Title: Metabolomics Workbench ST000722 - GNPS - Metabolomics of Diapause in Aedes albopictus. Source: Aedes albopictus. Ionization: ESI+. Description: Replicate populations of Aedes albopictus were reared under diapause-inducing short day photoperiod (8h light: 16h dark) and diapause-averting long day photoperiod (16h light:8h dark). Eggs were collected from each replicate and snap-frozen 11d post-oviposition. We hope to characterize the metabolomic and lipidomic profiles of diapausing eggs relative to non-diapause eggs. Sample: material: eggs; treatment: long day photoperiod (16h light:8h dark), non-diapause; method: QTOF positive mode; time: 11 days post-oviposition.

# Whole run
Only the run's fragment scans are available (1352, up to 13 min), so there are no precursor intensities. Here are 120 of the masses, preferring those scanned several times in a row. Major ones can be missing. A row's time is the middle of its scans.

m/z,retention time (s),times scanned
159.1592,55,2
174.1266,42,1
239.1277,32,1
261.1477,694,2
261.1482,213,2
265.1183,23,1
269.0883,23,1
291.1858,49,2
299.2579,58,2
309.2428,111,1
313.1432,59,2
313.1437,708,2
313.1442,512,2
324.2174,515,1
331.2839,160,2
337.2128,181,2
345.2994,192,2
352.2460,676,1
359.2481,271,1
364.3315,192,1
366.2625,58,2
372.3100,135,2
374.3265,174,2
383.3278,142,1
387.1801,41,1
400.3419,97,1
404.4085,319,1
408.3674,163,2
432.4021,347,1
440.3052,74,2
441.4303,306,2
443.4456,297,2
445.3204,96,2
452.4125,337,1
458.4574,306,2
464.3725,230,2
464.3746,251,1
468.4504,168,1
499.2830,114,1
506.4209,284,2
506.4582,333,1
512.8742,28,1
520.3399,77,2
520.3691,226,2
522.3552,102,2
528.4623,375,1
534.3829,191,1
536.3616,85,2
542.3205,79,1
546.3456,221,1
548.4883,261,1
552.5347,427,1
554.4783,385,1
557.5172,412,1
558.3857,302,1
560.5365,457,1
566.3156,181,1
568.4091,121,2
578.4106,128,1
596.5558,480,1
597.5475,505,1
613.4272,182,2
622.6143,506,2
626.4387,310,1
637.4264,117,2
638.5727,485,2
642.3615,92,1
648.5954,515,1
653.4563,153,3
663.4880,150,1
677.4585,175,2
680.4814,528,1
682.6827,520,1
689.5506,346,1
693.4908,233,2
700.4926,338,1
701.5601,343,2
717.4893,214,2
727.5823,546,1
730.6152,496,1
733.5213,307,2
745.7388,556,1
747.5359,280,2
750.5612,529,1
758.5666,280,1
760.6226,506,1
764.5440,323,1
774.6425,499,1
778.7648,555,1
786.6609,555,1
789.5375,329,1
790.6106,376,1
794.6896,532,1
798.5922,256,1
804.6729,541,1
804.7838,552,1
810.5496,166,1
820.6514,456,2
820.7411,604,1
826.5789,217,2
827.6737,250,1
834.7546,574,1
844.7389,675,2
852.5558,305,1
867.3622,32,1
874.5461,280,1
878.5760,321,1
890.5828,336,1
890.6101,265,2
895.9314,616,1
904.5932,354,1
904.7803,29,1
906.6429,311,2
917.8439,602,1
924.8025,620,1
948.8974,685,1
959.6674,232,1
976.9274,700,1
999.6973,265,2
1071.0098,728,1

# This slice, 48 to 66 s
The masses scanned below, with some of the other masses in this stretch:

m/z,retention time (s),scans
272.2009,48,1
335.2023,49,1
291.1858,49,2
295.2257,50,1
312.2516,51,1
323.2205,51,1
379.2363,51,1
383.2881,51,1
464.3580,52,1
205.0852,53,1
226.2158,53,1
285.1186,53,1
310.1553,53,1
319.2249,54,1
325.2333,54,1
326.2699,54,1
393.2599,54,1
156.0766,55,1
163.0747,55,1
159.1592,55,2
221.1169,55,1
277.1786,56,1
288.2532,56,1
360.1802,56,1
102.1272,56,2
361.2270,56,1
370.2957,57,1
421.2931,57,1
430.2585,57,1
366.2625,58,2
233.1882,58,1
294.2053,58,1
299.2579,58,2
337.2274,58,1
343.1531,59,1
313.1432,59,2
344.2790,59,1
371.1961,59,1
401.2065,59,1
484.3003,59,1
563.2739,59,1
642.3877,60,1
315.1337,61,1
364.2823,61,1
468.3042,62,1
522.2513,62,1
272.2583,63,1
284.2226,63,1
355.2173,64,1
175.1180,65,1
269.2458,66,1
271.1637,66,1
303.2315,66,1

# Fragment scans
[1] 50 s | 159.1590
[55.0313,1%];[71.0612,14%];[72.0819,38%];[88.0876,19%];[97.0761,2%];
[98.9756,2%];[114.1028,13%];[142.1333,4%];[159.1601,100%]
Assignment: Ion C7H19N4+, likely [M+H]+ of C7H18N4; structure open. Estimated probability 0.98. Likely class: Organonitrogen compounds.
Peaks:
  159.1601 C7H19N4+ precursor
  142.1333 C7H16N3+ (NH3 lost)
  114.1028 C5H12N3+ (C2H7N lost)
  88.0876 C3H10N3+ (C4H9N lost)
  71.0612 C3H7N2+ (C4H12N2 lost)
Structure candidates for C7H18N4 [M+H]+, most likely first:
  CN(C)C(=N)NCCCCN (in silico) (20%)
  CCNC(=N)NCCCCN (7%)
  other (73%)

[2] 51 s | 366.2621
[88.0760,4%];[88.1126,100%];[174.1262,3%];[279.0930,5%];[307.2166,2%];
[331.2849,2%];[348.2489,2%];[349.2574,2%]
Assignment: Candidate ion formulas, none certain: C21H36NO4+ 0.86; C19H37NNaO4+ 0.13. If right, neutral C21H35NO4, [M+H]+. If C21H36NO4+: assigned product ions: 88.1126 C5H14N+, 88.0760 C4H10NO+.

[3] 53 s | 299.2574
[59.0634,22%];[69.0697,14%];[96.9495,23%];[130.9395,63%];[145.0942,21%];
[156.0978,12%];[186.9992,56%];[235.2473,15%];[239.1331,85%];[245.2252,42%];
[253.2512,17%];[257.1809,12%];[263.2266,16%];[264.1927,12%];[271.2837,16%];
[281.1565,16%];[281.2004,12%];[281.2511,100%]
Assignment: Best ion formula, uncertain: C18H35O3+.

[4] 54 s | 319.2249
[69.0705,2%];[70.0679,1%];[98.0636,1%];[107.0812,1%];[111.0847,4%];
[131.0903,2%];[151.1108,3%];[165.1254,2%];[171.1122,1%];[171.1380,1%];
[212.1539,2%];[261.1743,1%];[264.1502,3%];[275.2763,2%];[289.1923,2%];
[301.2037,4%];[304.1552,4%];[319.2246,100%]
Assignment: By mass alone: 69.0705 C5H9+.

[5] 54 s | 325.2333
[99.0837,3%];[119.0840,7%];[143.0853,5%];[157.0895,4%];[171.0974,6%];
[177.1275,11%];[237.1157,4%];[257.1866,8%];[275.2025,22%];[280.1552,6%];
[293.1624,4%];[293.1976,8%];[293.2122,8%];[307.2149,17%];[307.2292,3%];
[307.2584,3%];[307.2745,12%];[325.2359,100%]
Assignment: No confident match or formula.

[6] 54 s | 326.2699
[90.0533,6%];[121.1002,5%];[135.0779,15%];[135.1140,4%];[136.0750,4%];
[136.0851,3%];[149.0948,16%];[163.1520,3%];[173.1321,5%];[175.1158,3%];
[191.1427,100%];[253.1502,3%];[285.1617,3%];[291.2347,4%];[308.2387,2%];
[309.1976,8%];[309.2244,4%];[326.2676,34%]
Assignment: Best ion formula, uncertain: C19H36NO3+. Much of the strong signal is not assigned to this ion.

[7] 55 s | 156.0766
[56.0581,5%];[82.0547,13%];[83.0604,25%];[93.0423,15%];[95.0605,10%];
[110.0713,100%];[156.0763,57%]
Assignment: [M+H]+ of histidine (C6H9N3O2); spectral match. NC(Cc1cnc[nH]1)C(=O)O Regioisomers cannot be ruled out by MS2. Belongs to Organic acids and derivatives / Carboxylic acids and derivatives.
Peaks:
  156.0763 C6H10N3O2+ precursor
  110.0713 C5H8N3+ histidine immonium
  95.0605 C5H7N2+ (CH3NO2 lost)
  83.0604 C4H7N2+ (C2H3NO2 lost)

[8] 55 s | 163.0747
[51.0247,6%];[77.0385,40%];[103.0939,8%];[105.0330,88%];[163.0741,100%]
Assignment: Composition C10H11O2+; not identified further. Estimated probability 1.00.
Peaks:
  163.0741 C10H11O2+ precursor
  105.0330 C7H5O+ (C3H6O lost)
  77.0385 C6H5+ (C4H6O2 lost)
Structure candidates, most likely first:
  Allyl benzoate, C=CCOC(=O)c1ccccc1 as [M+H]+ (32%)
  Benzoylacetone, CC(=O)CC(=O)c1ccccc1 as [M+H]+ (7%)
  cyclopropyl benzoate, O=C(OC1CC1)c1ccccc1 as [M+H]+ (4%)
  3-hydroxypropyl benzoate, O=C(OCCCO)c1ccccc1 as [M+H-H2O]+ (3%)
  2-hydroxypropyl benzoate, CC(O)COC(=O)c1ccccc1 as [M+H-H2O]+ (3%)
  other (51%)

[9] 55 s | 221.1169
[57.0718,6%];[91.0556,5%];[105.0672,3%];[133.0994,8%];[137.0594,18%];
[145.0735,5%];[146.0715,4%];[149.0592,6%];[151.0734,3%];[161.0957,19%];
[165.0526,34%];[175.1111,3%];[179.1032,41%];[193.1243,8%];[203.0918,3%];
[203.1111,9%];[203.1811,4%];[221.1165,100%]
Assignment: Composition C13H17O3+; not identified further. A better scan would help confirm this.

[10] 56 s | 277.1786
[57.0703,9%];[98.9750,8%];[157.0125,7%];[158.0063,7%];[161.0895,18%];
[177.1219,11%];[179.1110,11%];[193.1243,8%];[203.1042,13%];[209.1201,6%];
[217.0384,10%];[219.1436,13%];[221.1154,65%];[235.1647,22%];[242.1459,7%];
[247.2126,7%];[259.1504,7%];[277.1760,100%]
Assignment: Precursor loses C4H8 to 221.1154. By mass alone: 57.0703 C4H9+.

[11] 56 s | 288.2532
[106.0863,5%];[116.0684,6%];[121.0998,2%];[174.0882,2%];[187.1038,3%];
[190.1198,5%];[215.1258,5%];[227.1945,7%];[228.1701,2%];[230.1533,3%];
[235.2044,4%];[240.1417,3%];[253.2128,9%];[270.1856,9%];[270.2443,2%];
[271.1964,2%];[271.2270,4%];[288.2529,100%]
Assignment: Composition C16H34NO3+; not identified further.

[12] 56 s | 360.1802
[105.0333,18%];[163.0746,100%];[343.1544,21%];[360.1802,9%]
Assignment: [M+NH4]+ of C20H22O5; a weak lead is Di(propylene glycol) dibenzoate, CC(COCC(C)OC(=O)c1ccccc1)OC(=O)c1ccccc1 or something close to it. Estimated probability 0.58.
Peaks:
  360.1802 C20H26NO5+ precursor
  343.1544 C20H23O5+ (NH3 lost)
  163.0746 C10H11O2+
  105.0333 C7H5O+
Structure candidates for C20H22O5 [M+NH4]+, most likely first:
  Di(propylene glycol) dibenzoate, CC(COCC(C)OC(=O)c1ccccc1)OC(=O)c1ccccc1 (40%)
  3-(3-benzoyloxypropoxy)propyl benzoate, O=C(OCCCOCCCOC(=O)c1ccccc1)c1ccccc1 (8%)
  2-(2-benzoyloxypropoxy)propyl benzoate, CC(COC(=O)c1ccccc1)OCC(C)OC(=O)c1ccccc1 (4%)
  2-(1-benzoyloxypropan-2-yloxy)propyl benzoate, CC(COC(=O)c1ccccc1)OC(C)COC(=O)c1ccccc1 (3%)
  other (45%)

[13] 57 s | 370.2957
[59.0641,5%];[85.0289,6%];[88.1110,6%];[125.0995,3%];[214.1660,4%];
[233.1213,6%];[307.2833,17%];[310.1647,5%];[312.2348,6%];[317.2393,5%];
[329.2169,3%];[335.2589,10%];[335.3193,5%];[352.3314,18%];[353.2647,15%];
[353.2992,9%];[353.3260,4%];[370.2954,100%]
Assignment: Best ion formula, uncertain: C21H40NO4+.

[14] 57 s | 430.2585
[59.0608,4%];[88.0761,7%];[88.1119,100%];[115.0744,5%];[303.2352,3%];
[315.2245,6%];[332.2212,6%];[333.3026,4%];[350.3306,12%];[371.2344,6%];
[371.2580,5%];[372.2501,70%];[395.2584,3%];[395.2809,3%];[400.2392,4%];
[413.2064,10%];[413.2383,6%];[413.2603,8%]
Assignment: By mass alone: 88.1119 C5H14N+, 88.0761 C4H10NO+.

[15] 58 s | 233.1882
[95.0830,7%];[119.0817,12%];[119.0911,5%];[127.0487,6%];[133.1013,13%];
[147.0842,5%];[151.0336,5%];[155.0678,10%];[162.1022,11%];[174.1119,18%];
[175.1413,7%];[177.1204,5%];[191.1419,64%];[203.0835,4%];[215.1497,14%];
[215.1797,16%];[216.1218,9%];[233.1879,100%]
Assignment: Best ion formula, uncertain: C16H25O+. The call may need more than this one scan. Estimated probability 0.67.
Peaks:
  233.1879 C16H25O+ precursor
  215.1797 C16H23+ (H2O lost)
  191.1419 C13H19O+ (C3H6 lost)
  133.1013 C10H13+

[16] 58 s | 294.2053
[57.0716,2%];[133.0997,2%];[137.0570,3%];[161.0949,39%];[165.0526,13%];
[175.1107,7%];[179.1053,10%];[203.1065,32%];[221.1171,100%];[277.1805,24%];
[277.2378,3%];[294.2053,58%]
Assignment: Composition C17H28NO3+; not identified further. Estimated probability 1.00. Likely class: Benzene and substituted derivatives.
Peaks:
  294.2053 C17H28NO3+ precursor
  277.1805 C17H25O3+ (NH3 lost)
  221.1171 C13H17O3+ (C4H11N lost)
  179.1053 C11H15O2+
  175.1107 C12H15O+
  161.0949 C11H13O+

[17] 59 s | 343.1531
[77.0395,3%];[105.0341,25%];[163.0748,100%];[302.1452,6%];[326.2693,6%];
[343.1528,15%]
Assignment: Appears at about the same time as scan 12, and the two masses fit one molecule, C20H22O5, as [M+NH4]+ there and [M+H]+ here. [M+H]+ of C20H22O5; best candidate, uncertain: Di(propylene glycol) dibenzoate, CC(COCC(C)OC(=O)c1ccccc1)OC(=O)c1ccccc1. Estimated probability 0.69. Likely class: Benzene and substituted derivatives.
Peaks:
  343.1528 C20H23O5+ precursor
  163.0748 C10H11O2+
  105.0341 C7H5O+
Structure candidates for C20H22O5 [M+H]+, most likely first:
  Di(propylene glycol) dibenzoate, CC(COCC(C)OC(=O)c1ccccc1)OC(=O)c1ccccc1 (69%)
  2-(2-benzoyloxypropoxy)propyl benzoate, CC(COC(=O)c1ccccc1)OCC(C)OC(=O)c1ccccc1 (9%)
  3-(3-benzoyloxypropoxy)propyl benzoate, O=C(OCCCOCCCOC(=O)c1ccccc1)c1ccccc1 (8%)
  2-(1-benzoyloxypropan-2-yloxy)propyl benzoate, CC(COC(=O)c1ccccc1)OC(C)COC(=O)c1ccccc1 (8%)
  other (6%)

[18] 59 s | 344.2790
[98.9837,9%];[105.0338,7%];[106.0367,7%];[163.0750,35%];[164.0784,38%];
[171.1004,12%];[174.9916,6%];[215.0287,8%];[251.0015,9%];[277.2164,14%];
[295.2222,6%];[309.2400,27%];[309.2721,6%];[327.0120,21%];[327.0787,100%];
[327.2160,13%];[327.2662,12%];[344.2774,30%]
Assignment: Best ion formula, uncertain: C19H38NO4+. Much of the strong signal is not assigned to this ion.

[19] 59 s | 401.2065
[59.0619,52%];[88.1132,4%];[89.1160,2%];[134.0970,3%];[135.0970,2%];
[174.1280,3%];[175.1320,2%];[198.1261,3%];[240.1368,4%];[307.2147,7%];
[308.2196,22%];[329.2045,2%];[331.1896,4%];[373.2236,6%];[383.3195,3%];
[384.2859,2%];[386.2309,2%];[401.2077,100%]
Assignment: By mass alone: 174.1280 C12H16N+, 134.0970 C9H12N+.

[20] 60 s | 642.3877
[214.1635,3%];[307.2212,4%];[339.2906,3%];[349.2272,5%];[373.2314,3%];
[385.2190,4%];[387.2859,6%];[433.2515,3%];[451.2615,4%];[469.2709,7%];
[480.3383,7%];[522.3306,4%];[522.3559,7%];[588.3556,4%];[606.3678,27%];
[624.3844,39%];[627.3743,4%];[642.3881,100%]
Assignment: Precursor loses 2 H2O to 606.3678, 3 H2O to 588.3556.

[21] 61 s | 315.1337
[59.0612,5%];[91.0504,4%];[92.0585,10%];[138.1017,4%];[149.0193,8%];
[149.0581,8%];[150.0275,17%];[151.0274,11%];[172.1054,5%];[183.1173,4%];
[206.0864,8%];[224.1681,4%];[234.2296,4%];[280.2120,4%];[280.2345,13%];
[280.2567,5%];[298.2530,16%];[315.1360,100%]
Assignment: Best ion formula, uncertain: C17H24KO3+. This ion alone may not settle the call.

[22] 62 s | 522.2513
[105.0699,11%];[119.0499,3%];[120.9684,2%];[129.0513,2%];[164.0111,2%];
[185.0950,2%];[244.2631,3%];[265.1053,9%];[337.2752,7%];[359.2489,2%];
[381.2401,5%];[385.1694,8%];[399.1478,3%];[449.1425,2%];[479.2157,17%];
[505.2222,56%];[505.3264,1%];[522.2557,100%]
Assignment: Precursor loses NH3 to 505.2222. By mass alone: 105.0699 C8H9+.

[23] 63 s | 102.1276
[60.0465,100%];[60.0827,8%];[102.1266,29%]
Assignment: Best ion formula, uncertain: C6H16N+.

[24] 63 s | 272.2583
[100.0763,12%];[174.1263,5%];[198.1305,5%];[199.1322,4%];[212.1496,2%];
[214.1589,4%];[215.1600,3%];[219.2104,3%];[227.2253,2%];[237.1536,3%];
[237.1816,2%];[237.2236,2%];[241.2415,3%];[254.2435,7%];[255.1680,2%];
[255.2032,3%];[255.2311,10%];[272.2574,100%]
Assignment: Composition C16H34NO2+; not identified further.

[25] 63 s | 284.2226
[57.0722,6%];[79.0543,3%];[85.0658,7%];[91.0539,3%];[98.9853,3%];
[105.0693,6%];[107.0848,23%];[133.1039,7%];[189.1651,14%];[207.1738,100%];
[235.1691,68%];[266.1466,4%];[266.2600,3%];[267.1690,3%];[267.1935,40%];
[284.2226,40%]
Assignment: Composition C16H30NO3+; not identified further. Estimated probability 1.00. Likely class: Prenol lipids.
Peaks:
  284.2226 C16H30NO3+ precursor
  267.1935 C16H27O3+ (NH3 lost)
  235.1691 C15H23O2+
  207.1738 C14H23O+ (C2H7NO2 lost)
  107.0848 C8H11+
  105.0693 C8H9+
  85.0658 C5H9O+

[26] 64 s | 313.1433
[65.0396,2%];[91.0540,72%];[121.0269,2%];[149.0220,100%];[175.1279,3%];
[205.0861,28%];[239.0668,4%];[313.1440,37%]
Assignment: Composition C19H21O4+; not identified further. Estimated probability 1.00. Likely class: Benzene and substituted derivatives.
Peaks:
  313.1440 C19H21O4+ precursor
  205.0861 C12H13O3+
  149.0220 C8H5O3+
  91.0540 C7H7+

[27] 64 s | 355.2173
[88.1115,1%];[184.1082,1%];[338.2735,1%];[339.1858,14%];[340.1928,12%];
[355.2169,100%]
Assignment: Composition C25H27N2+; not identified further. Estimated probability 0.94.
Peaks:
  355.2169 C25H27N2+ precursor
  340.1928 C24H24N2+•
  339.1858 C24H23N2+ (CH4 lost)
  88.1115 C5H14N+

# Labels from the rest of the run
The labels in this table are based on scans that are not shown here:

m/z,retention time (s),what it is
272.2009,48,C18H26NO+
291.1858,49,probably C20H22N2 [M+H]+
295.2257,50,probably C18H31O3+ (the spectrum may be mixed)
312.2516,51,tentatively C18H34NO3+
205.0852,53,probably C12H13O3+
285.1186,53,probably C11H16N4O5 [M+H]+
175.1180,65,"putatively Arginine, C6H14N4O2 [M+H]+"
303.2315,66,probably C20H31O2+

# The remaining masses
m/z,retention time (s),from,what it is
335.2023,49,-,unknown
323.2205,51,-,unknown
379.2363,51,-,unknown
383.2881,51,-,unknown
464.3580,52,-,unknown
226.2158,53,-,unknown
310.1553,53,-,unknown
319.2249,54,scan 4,unknown
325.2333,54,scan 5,unknown
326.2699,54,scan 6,tentatively C19H36NO3+ (the spectrum may be mixed)
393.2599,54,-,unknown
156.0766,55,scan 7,"putatively histidine, C6H9N3O2 [M+H]+"
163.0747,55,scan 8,C10H11O2+
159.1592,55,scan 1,probably C7H18N4 [M+H]+
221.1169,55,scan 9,probably C13H17O3+
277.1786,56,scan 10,unknown
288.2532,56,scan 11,probably C16H34NO3+
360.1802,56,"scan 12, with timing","probably [M+NH4]+ of the molecule that gives 343.1531 (tentatively Di(propylene glycol) dibenzoate), usually a lab contaminant"
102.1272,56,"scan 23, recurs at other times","tentatively C6H16N+ (perhaps background, or a peak's tail)"
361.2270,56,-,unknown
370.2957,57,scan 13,tentatively C21H40NO4+
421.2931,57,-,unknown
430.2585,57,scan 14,unknown
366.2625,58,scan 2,unknown
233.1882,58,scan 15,tentatively C16H25O+
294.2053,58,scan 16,C17H28NO3+
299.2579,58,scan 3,tentatively C18H35O3+
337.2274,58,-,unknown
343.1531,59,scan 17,"tentatively Di(propylene glycol) dibenzoate, C20H22O5 [M+H]+, usually a lab contaminant"
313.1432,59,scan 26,C19H21O4+
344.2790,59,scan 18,tentatively C19H38NO4+ (the spectrum may be mixed)
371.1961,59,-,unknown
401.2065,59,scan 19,unknown
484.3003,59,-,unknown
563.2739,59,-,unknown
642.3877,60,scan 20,unknown
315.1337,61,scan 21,tentatively C17H24KO3+
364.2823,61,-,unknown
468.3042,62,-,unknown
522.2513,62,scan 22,unknown
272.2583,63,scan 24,probably C16H34NO2+
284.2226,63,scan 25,C16H30NO3+
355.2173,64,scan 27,C25H27N2+
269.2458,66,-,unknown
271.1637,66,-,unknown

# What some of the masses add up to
- At 59 s, 2 masses probably come from one molecule, tentatively Di(propylene glycol) dibenzoate (C20H22O5), usually a lab contaminant: 343.1531 [M+H]+ and 360.1802 [M+NH4]+.